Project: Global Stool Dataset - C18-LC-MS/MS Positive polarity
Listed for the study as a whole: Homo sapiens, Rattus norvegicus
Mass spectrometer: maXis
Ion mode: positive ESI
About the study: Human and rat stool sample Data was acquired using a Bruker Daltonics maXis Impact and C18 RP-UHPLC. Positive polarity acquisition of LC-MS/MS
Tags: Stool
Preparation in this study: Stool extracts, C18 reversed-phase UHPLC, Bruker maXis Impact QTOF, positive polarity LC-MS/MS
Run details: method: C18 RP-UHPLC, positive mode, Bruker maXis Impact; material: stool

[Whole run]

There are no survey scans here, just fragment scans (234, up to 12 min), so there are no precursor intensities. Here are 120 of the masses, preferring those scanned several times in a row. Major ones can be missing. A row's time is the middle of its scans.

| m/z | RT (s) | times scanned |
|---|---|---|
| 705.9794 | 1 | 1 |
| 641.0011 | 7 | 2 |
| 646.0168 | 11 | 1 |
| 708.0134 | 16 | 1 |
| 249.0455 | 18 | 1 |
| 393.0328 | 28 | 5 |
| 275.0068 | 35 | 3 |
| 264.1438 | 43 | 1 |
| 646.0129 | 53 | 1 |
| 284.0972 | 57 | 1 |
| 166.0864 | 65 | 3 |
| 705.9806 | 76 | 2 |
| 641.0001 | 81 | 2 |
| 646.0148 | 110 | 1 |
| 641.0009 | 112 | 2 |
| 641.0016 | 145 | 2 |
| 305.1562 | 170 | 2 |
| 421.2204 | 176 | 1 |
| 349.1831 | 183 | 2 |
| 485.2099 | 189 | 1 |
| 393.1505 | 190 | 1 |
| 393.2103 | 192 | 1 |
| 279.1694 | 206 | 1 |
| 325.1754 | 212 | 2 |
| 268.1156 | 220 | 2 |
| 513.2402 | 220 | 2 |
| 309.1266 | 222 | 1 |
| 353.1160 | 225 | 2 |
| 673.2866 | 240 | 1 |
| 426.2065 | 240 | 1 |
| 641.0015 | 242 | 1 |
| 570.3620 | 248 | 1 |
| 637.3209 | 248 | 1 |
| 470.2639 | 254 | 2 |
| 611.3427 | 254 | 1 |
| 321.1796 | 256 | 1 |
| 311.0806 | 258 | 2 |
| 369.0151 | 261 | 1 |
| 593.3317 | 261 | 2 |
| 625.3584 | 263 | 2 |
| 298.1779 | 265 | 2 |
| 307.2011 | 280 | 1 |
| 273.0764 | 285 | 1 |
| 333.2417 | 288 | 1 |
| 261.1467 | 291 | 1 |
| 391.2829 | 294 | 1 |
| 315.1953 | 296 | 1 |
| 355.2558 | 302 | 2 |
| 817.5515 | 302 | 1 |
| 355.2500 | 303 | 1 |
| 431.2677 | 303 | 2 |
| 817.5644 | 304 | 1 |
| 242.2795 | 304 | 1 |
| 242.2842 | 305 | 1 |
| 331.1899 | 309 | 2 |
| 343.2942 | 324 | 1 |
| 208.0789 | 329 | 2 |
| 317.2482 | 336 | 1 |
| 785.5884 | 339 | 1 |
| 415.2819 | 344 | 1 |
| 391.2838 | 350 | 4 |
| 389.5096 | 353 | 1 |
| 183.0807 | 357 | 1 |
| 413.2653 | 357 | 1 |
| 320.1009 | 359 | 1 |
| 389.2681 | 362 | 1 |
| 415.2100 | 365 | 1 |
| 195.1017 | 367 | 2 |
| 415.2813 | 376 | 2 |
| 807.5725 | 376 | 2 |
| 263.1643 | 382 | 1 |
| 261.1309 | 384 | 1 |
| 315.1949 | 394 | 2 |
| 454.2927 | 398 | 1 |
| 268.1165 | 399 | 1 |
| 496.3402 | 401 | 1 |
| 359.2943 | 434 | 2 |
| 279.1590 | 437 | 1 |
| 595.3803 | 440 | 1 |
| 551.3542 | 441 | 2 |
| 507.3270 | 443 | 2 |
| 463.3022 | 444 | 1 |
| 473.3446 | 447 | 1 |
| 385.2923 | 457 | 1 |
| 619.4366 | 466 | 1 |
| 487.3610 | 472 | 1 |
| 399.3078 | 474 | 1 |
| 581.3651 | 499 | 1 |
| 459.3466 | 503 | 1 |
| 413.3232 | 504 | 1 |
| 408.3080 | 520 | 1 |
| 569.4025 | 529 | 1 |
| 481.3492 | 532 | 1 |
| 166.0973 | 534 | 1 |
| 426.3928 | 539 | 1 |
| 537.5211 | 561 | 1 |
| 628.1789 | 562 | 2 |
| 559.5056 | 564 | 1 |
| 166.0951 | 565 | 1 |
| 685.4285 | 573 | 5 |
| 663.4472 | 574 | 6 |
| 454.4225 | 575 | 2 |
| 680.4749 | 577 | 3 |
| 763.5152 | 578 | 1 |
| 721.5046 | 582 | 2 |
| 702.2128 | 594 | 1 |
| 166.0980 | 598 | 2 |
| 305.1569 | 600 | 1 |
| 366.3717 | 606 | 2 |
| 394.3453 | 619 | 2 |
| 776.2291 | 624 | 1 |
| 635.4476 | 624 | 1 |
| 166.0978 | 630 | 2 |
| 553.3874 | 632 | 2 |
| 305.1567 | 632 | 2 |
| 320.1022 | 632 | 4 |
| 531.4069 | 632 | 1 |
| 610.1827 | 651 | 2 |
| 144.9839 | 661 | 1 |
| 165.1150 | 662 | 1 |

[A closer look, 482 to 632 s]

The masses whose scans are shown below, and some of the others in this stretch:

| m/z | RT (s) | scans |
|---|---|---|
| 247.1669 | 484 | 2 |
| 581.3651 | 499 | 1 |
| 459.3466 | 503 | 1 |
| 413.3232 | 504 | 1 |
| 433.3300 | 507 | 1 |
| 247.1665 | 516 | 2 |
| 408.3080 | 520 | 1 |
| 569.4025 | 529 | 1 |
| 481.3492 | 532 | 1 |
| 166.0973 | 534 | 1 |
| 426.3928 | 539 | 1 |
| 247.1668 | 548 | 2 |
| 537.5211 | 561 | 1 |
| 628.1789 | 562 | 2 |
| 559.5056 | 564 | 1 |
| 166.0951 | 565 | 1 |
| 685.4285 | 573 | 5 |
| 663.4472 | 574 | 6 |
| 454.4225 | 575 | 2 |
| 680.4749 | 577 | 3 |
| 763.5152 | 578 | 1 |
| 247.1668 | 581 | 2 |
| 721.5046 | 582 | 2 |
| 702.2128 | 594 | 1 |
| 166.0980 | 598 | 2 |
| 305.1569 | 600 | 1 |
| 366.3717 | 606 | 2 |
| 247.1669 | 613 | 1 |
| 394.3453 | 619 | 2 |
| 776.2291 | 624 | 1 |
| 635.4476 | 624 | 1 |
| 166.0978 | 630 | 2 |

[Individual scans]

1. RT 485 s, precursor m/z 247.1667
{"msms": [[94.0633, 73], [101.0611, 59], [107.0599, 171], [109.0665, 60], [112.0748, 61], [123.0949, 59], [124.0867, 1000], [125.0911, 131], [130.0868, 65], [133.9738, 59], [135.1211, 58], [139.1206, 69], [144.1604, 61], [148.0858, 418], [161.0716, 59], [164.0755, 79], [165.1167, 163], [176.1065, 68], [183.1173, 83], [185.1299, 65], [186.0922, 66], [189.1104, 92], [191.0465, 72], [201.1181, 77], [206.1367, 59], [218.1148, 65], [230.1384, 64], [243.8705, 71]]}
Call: Tentative composition C12H19N6+. A better scan would help confirm this.
Peak formulas, by exact mass:
  107.0599: C6H7N2+
  124.0867: C6H10N3+
  148.0858: C8H10N3+ loss of C4H9N3
  230.1384: C12H16N5+ loss of NH3

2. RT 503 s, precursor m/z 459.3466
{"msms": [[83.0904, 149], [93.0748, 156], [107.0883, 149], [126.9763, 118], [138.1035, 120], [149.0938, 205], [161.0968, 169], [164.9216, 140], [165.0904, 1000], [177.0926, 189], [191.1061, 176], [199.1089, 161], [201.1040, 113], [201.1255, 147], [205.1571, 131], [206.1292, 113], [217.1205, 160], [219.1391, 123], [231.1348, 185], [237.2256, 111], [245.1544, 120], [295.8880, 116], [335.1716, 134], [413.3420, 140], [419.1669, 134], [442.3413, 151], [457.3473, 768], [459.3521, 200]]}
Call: Tentative composition C29H47O4+.

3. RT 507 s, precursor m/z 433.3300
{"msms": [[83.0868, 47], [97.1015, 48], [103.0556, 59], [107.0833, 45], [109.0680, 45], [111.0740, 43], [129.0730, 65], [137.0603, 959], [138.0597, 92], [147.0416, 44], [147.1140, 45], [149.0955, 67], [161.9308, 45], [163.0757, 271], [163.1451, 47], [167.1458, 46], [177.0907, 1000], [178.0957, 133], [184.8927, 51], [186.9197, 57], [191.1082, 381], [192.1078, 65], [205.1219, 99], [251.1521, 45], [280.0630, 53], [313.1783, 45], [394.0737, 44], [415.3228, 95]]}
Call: [M+H]+ of C27H44O4; a weak lead is Cc1cc(O)cc2c1OC(C)(CCCC(C)CCCC(C)CCCC(C)C(=O)O)CC2 or something close to it.
Peak formulas, by exact mass:
  97.1015: C7H13+
  137.0603: C8H9O2+
  149.0955: C10H13O+
  163.0757: C10H11O2+
  177.0907: C11H13O2+
  205.1219: C13H17O2+
  415.3228: C27H43O3+ loss of H2O

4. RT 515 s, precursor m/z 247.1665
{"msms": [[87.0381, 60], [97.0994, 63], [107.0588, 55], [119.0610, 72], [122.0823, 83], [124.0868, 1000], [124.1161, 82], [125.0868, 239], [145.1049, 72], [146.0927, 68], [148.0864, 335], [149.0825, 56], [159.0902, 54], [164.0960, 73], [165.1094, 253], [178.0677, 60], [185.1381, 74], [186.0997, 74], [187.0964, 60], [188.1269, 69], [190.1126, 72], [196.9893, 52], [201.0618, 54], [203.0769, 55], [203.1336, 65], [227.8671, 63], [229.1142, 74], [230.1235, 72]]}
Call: Ion formula C12H19N6+; adduct and structure open. A better scan would help confirm this.
Peak formulas, by exact mass:
  107.0588: C6H7N2+
  119.0610: C7H7N2+
  124.0868: C6H10N3+
  148.0864: C8H10N3+ loss of C4H9N3
  149.0825: C7H9N4+ loss of C5H10N2
  159.0902: C10H11N2+ loss of C2H8N4
  187.0964: C10H11N4+ loss of C2H8N2

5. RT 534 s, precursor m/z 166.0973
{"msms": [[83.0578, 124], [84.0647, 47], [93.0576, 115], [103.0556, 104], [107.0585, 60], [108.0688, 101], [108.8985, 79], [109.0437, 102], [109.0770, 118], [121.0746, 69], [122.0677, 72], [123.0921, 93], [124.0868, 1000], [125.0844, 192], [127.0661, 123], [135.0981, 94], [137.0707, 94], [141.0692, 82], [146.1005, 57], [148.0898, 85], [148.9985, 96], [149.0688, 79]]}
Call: Ion C8H12N3O+, likely [M+H]+ of C8H11N3O; structure open.
Peak formulas, by exact mass:
  109.0770: C6H9N2+ loss of C2H3NO
  121.0746: C7H9N2+ loss of CH3NO
  123.0921: C7H11N2+ loss of HNCO
  124.0868: C6H10N3+ loss of C2H2O
  137.0707: C7H9N2O+ loss of CH3N
Structure candidates for C8H11N3O [M+H]+, most likely first:
  CC(=O)Nc1ccc(C)c(N)n1 (in silico) (0.05)
  CC(=O)Nc1nc(N)ccc1C (in silico) (0.04)
  CC(=O)Nc1cc(C)cc(N)n1 (in silico) (0.04)
  not listed (0.87)

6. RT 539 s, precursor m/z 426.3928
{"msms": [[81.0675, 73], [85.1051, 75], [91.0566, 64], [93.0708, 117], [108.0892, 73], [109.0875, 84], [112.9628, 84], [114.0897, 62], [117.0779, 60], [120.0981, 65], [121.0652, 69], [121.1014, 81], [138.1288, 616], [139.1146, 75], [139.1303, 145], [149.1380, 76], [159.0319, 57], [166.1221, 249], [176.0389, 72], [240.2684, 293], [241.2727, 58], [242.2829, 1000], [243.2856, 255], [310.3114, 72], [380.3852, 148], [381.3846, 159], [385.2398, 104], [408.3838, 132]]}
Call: Tentative composition C26H52NO3+.
Peak formulas, by exact mass:
  93.0708: C7H9+
  114.0897: C6H12NO+
  121.0652: C8H9O+
  121.1014: C9H13+
  166.1221: C10H16NO+
  240.2684: C16H34N+
  242.2829: C16H36N+
  310.3114: C20H40NO+
  380.3852: C25H50NO+ loss of CH2O2
  408.3838: C26H50NO2+ loss of H2O

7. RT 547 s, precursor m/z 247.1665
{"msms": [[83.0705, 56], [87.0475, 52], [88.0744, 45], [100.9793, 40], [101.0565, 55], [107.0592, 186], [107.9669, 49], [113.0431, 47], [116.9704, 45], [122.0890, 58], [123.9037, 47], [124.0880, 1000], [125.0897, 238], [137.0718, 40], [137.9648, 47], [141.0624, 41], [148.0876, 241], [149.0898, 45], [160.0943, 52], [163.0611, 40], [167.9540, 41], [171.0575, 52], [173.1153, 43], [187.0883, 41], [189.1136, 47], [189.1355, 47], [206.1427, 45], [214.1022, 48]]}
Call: Ion formula C12H19N6+; adduct and structure open. A better scan would help confirm this.
Peak formulas, by exact mass:
  107.0592: C6H7N2+
  124.0880: C6H10N3+
  148.0876: C8H10N3+ loss of C4H9N3
  189.1136: C10H13N4+ loss of C2H6N2

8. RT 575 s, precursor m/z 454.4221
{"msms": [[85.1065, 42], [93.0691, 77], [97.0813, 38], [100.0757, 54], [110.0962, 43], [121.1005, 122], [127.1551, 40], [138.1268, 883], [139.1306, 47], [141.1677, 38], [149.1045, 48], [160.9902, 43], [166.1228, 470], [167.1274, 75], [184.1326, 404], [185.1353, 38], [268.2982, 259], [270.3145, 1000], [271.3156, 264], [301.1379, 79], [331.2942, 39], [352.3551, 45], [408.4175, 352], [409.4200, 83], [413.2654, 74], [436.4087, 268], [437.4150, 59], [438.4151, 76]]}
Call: [M+H]+ of C28H55NO3; a weak lead is 10-(octadecylamino)-10-oxodecanoic acid, CCCCCCCCCCCCCCCCCCNC(=O)CCCCCCCCC(=O)O or something close to it.
Peak formulas, by exact mass:
  93.0691: C7H9+
  100.0757: C5H10NO+
  110.0962: C7H12N+
  121.1005: C9H13+
  138.1268: C9H16N+
  166.1228: C10H16NO+
  184.1326: C10H18NO2+
  268.2982: C18H38N+
  270.3145: C18H40N+
  352.3551: C23H46NO+
  408.4175: C27H54NO+ loss of CH2O2

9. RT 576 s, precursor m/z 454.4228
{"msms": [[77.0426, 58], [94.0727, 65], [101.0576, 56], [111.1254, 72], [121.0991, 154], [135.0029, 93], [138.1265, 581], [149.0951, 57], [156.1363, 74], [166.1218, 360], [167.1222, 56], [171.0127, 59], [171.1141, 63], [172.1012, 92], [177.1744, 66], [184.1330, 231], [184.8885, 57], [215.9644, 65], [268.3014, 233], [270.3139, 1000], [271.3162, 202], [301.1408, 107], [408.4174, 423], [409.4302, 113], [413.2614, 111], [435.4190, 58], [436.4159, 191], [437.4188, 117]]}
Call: [M+H]+ of C28H55NO3; a weak lead is 10-(octadecylamino)-10-oxodecanoic acid, CCCCCCCCCCCCCCCCCCNC(=O)CCCCCCCCC(=O)O or something close to it.
Peak formulas, by exact mass:
  138.1265: C9H16N+
  149.0951: C10H13O+
  166.1218: C10H16NO+
  184.1330: C10H18NO2+
  268.3014: C18H38N+
  270.3139: C18H40N+
  408.4174: C27H54NO+ loss of CH2O2
  436.4159: C28H54NO2+ loss of H2O

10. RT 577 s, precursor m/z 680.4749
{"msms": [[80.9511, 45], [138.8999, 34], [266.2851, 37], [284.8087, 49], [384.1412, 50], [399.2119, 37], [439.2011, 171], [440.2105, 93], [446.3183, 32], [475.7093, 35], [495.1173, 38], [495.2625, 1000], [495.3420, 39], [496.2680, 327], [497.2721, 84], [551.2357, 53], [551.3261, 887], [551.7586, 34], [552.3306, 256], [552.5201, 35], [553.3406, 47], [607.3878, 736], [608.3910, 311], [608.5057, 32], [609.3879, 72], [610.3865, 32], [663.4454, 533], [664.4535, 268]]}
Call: Likely Tris(2,4-di-tert-butylphenyl)phosphate, CC(C)(C)c1ccc(OP(=O)(Oc2ccc(C(C)(C)C)cc2C(C)(C)C)Oc2ccc(C(C)(C)C)cc2C(C)(C)C)c(C(C)(C)C)c1 (C42H63O4P, [M+NH4]+). Likely class: Organic phosphoric acids and derivatives.
Peak formulas, by exact mass:
  439.2011: C26H32O4P+
  495.2625: C30H40O4P+
  551.3261: C34H48O4P+
  553.3406: C34H50O4P+
  607.3878: C38H56O4P+ loss of C4H11N
Structure candidates for C42H63O4P [M+NH4]+, most likely first:
  Tris(2,4-di-tert-butylphenyl)phosphate, CC(C)(C)c1ccc(OP(=O)(Oc2ccc(C(C)(C)C)cc2C(C)(C)C)Oc2ccc(C(C)(C)C)cc2C(C)(C)C)c(C(C)(C)C)c1 (0.79)
  not listed (0.21)

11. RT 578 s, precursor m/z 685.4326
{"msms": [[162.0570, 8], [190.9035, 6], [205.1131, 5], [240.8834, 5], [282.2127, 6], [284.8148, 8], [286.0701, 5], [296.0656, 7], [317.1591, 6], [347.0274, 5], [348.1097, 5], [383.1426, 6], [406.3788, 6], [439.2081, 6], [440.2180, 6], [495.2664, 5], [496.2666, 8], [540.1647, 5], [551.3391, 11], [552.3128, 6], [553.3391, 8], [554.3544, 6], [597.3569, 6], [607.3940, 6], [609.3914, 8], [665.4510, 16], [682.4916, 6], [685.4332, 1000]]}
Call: Comes out with scan 10, and the two masses fit one molecule, C42H63O4P, as [M+NH4]+ there and [M+Na]+ here. That would make the ion C42H63NaO4P+.

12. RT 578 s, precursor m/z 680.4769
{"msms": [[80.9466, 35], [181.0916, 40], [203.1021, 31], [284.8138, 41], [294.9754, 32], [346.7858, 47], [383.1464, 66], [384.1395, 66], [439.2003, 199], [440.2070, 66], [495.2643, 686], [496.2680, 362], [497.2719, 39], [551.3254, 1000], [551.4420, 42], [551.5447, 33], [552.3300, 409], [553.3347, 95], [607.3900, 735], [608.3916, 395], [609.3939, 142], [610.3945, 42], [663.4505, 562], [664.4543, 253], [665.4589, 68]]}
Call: Likely Tris(2,4-di-tert-butylphenyl)phosphate, CC(C)(C)c1ccc(OP(=O)(Oc2ccc(C(C)(C)C)cc2C(C)(C)C)Oc2ccc(C(C)(C)C)cc2C(C)(C)C)c(C(C)(C)C)c1 (C42H63O4P, [M+NH4]+).
Peak formulas, by exact mass:
  439.2003: C26H32O4P+
  495.2643: C30H40O4P+
  551.3254: C34H48O4P+
  607.3900: C38H56O4P+ loss of C4H11N
  663.4505: C42H64O4P+ loss of NH3
Structure candidates for C42H63O4P [M+NH4]+, most likely first:
  Tris(2,4-di-tert-butylphenyl)phosphate, CC(C)(C)c1ccc(OP(=O)(Oc2ccc(C(C)(C)C)cc2C(C)(C)C)Oc2ccc(C(C)(C)C)cc2C(C)(C)C)c(C(C)(C)C)c1 (0.74)
  not listed (0.26)

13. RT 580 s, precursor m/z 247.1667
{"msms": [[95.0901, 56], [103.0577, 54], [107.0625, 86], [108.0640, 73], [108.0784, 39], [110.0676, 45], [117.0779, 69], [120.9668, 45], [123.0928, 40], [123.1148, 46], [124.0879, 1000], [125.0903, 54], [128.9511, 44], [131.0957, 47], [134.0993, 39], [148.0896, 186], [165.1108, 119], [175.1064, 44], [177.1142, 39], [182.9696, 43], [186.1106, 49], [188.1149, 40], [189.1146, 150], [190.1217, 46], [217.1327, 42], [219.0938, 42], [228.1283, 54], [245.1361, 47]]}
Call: Ion formula C12H19N6+; adduct and structure open. A better scan would help confirm this.
Peak formulas, by exact mass:
  124.0879: C6H10N3+
  189.1146: C10H13N4+ loss of C2H6N2

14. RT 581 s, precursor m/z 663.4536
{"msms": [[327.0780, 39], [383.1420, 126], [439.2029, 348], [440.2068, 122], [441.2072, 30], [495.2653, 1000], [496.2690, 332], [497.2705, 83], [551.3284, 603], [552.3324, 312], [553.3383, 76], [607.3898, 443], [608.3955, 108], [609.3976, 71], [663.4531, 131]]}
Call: Elutes with scan 10, and together they fit one molecule, C42H63O4P, as [M+NH4]+ there and [M+H]+ here. Tris(2,4-di-tert-butylphenyl)phosphate, C42H63O4P, [M+H]+, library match (level 2). SMILES CC(C)(C)c1ccc(OP(=O)(Oc2ccc(C(C)(C)C)cc2C(C)(C)C)Oc2ccc(C(C)(C)C)cc2C(C)(C)C)c(C(C)(C)C)c1.
Peak formulas, by exact mass:
  383.1420: C22H24O4P+
  439.2029: C26H32O4P+
  495.2653: C30H40O4P+
  551.3284: C34H48O4P+
  607.3898: C38H56O4P+ loss of C4H8
  663.4531: precursor

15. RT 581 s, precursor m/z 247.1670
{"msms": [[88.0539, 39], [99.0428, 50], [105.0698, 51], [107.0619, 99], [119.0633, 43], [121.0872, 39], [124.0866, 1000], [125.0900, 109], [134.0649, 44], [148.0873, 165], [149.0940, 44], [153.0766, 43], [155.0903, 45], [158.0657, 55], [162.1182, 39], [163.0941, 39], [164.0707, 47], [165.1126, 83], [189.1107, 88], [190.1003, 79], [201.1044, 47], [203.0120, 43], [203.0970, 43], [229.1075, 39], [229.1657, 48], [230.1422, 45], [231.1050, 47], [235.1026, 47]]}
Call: Ion formula C12H19N6+; adduct and structure open. A better scan would help confirm this.
Peak formulas, by exact mass:
  105.0698: C8H9+
  124.0866: C6H10N3+
  148.0873: C8H10N3+ loss of C4H9N3
  165.1126: C8H13N4+ loss of C4H6N2

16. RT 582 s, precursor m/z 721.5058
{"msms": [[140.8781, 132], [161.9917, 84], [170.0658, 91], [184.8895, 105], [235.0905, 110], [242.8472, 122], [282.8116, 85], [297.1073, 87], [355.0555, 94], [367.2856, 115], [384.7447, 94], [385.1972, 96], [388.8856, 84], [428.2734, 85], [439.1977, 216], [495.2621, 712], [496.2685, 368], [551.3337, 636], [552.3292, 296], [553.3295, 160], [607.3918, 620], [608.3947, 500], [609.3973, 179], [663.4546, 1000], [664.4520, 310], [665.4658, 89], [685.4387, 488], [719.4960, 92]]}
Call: Tentative composition C44H70N2O4P+. This ion alone may not settle the call.
Peak formulas, by exact mass:
  385.1972: C30H25+
  495.2621: C30H40O4P+
  551.3337: C33H48N2O3P+
  607.3918: C38H56O4P+
  663.4546: C42H64O4P+ loss of C2H6N2
  664.4520: C41H63NO4P+ loss of C3H7N
  665.4658: C42H66O4P+ loss of C2H4N2

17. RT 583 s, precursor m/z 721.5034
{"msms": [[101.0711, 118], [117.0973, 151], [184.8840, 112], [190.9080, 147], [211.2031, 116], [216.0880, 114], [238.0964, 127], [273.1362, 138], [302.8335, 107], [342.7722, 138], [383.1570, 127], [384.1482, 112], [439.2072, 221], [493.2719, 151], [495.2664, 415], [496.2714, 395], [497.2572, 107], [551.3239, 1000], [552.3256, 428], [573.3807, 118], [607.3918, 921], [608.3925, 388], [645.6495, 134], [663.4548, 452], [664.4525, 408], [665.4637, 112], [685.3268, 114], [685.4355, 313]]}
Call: Tentative composition C44H70N2O4P+. This ion alone may not settle the call.
Peak formulas, by exact mass:
  101.0711: C4H9N2O+
  495.2664: C30H40O4P+
  497.2572: C28H38N2O4P+
  551.3239: C34H48O4P+
  607.3918: C38H56O4P+
  663.4548: C42H64O4P+ loss of C2H6N2
  664.4525: C41H63NO4P+ loss of C3H7N
  665.4637: C42H66O4P+ loss of C2H4N2

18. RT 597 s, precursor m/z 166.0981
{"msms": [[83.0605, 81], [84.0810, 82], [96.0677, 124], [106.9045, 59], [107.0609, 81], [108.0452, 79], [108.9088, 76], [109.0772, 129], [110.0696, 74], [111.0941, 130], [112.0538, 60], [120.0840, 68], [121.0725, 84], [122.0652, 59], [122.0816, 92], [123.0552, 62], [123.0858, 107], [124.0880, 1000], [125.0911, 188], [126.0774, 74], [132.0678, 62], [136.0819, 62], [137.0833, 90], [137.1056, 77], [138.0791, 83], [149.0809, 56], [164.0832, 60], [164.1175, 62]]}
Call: Tentative composition C8H12N3O+.

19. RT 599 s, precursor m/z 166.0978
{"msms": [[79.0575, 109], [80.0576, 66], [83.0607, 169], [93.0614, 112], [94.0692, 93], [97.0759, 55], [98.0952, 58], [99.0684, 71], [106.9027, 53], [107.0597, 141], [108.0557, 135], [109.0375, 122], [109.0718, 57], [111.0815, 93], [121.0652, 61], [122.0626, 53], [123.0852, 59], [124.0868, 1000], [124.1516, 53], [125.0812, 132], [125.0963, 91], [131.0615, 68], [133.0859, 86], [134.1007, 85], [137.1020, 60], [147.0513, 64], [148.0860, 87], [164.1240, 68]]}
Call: Ion C8H12N3O+, likely [M+H]+ of C8H11N3O; structure open.
Peak formulas, by exact mass:
  83.0607: C4H7N2+ loss of C4H5NO
  97.0759: C5H9N2+ loss of C3H3NO
  98.0952: C6H12N+ loss of C2N2O
  107.0597: C6H7N2+ loss of C2H5NO
  108.0557: C5H6N3+ loss of C3H6O
  111.0815: C7H11O+ loss of CHN3
  124.0868: C6H10N3+ loss of C2H2O
  148.0860: C8H10N3+ loss of H2O
Structure candidates for C8H11N3O [M+H]+, most likely first:
  CC(=O)Nc1c(N)cccc1N (in silico) (0.05)
  CC(=O)Nc1ccc(C)c(N)n1 (in silico) (0.04)
  CC(=O)Nc1cc(C)cc(N)n1 (in silico) (0.03)
  not listed (0.88)

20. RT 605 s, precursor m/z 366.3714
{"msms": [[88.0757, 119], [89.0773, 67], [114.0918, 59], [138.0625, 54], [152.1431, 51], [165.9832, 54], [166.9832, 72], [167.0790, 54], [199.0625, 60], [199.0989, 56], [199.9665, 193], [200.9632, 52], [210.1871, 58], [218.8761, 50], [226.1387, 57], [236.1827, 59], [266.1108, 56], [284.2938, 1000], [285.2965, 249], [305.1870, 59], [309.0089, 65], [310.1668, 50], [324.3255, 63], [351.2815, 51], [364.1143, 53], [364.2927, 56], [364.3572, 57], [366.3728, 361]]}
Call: Tentative composition C24H48NO+.
Peak formulas, by exact mass:
  88.0757: C4H10NO+
  114.0918: C6H12NO+
  152.1431: C10H18N+
  284.2938: C18H38NO+ loss of C6H10
  324.3255: C21H42NO+ loss of C3H6
  366.3728: precursor

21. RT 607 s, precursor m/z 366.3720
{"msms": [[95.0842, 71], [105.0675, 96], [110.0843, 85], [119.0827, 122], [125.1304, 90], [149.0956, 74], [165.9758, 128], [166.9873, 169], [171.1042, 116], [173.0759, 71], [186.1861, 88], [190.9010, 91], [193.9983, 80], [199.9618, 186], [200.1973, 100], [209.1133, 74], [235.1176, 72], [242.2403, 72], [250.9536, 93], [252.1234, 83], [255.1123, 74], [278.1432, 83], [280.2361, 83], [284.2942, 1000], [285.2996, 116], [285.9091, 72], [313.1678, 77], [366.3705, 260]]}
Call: Tentative composition C24H48NO+.
Peak formulas, by exact mass:
  95.0842: C7H11+
  186.1861: C11H24NO+
  284.2942: C18H38NO+ loss of C6H10
  366.3705: precursor

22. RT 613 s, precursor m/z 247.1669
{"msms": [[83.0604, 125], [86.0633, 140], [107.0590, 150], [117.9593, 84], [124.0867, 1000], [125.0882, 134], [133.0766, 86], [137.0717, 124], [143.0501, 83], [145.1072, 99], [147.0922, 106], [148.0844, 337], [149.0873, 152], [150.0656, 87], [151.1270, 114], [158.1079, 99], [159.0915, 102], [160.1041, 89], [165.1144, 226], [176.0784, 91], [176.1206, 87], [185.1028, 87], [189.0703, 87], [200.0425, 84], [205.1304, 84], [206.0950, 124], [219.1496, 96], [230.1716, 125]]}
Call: Ion formula C12H19N6+; adduct and structure open. A better scan would help confirm this.
Peak formulas, by exact mass:
  83.0604: C4H7N2+
  107.0590: C6H7N2+
  124.0867: C6H10N3+
  133.0766: C8H9N2+
  147.0922: C9H11N2+
  159.0915: C10H11N2+ loss of C2H8N4
  165.1144: C8H13N4+ loss of C4H6N2

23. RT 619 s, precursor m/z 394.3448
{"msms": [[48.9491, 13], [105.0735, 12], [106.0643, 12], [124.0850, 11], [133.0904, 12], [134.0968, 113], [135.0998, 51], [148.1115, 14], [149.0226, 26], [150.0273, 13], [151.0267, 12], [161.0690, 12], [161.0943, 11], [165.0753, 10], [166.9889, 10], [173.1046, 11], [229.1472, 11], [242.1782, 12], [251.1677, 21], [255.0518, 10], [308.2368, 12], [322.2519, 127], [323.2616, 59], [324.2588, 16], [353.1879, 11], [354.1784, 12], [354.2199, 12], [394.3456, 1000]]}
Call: Ion C28H44N+, likely [M+H]+ of C28H43N; structure open.
Peak formulas, by exact mass:
  106.0643: C7H8N+
  134.0968: C9H12N+
  148.1115: C10H14N+
  308.2368: C22H30N+ loss of C6H14
  322.2519: C23H32N+ loss of C5H12
  394.3456: precursor
Structure candidates for C28H43N [M+H]+, most likely first:
  DODPA, CC(C)(C)CC(C)(C)c1ccc(Nc2ccc(C(C)(C)CC(C)(C)C)cc2)cc1 (0.47)
  CCCCCC(C)(C)c1ccc(Nc2ccc(C(C)(C)CCCCC)cc2)cc1 (0.03)
  not listed (0.50)

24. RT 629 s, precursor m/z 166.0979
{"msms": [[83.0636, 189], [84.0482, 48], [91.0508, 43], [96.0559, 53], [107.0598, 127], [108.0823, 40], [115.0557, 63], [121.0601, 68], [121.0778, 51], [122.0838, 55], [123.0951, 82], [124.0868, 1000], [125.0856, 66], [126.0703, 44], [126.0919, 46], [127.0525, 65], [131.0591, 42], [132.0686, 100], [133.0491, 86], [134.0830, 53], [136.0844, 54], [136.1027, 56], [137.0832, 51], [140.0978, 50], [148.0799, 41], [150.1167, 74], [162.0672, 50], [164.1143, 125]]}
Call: Ion C8H12N3O+, likely [M+H]+ of C8H11N3O; structure open. A better scan would help confirm this.
Peak formulas, by exact mass:
  96.0559: C4H6N3+ loss of C4H6O
  107.0598: C6H7N2+ loss of C2H5NO
  124.0868: C6H10N3+ loss of C2H2O
  131.0591: C8H7N2+ loss of H2O + NH3

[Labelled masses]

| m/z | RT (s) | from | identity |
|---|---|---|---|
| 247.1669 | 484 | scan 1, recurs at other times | tentatively C12H19N6+ (perhaps background, or a peak's tail) |
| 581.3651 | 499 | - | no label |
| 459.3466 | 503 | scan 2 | tentatively C29H47O4+ |
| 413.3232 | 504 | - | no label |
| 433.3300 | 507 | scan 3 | tentatively Cc1cc(O)cc2c1OC(C)(CCCC(C)CCCC(C)CCCC(C)C(=O)O)CC2 or an isomer, C27H44O4 [M+H]+ |
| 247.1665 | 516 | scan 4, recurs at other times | probably C12H19N6+ (perhaps background, or a peak's tail) |
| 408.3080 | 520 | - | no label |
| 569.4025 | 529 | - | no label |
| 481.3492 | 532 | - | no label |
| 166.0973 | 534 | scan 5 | probably C8H11N3O [M+H]+ |
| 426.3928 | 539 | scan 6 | tentatively C26H52NO3+ |
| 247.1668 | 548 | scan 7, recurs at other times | probably C12H19N6+ (perhaps background, or a peak's tail) |
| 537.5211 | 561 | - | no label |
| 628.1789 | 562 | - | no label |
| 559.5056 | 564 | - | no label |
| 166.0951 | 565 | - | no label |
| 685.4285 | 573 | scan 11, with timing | probably [M+Na]+ of the molecule that gives 663.4472 (putatively Tris(2,4-di-tert-butylphenyl)phosphate), usually a lab contaminant |
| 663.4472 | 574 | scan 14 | putatively Tris(2,4-di-tert-butylphenyl)phosphate, C42H63O4P [M+H]+, usually a lab contaminant |
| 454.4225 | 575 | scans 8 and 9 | tentatively 10-(octadecylamino)-10-oxodecanoic acid or an isomer, C28H55NO3 [M+H]+, usually a lab contaminant |
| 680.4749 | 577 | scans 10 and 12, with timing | probably [M+NH4]+ of the molecule that gives 663.4472 (putatively Tris(2,4-di-tert-butylphenyl)phosphate), usually a lab contaminant |
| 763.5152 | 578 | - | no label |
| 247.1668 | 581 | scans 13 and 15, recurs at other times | probably C12H19N6+ (perhaps background, or a peak's tail) |
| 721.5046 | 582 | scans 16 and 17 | tentatively C44H70N2O4P+ |
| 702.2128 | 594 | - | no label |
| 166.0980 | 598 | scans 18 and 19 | probably C8H11N3O [M+H]+ |
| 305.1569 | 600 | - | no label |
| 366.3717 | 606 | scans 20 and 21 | tentatively C24H48NO+ |
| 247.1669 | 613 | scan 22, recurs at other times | probably C12H19N6+ (perhaps background, or a peak's tail) |
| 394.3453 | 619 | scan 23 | probably C28H43N [M+H]+ |
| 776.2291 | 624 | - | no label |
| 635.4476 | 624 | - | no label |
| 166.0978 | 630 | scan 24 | probably C8H11N3O [M+H]+ |

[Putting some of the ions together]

- At 574 s, 3 masses probably come from one molecule, putatively Tris(2,4-di-tert-butylphenyl)phosphate (C42H63O4P), usually a lab contaminant: 663.4472 [M+H]+, 685.4285 [M+Na]+ and 680.4749 [M+NH4]+.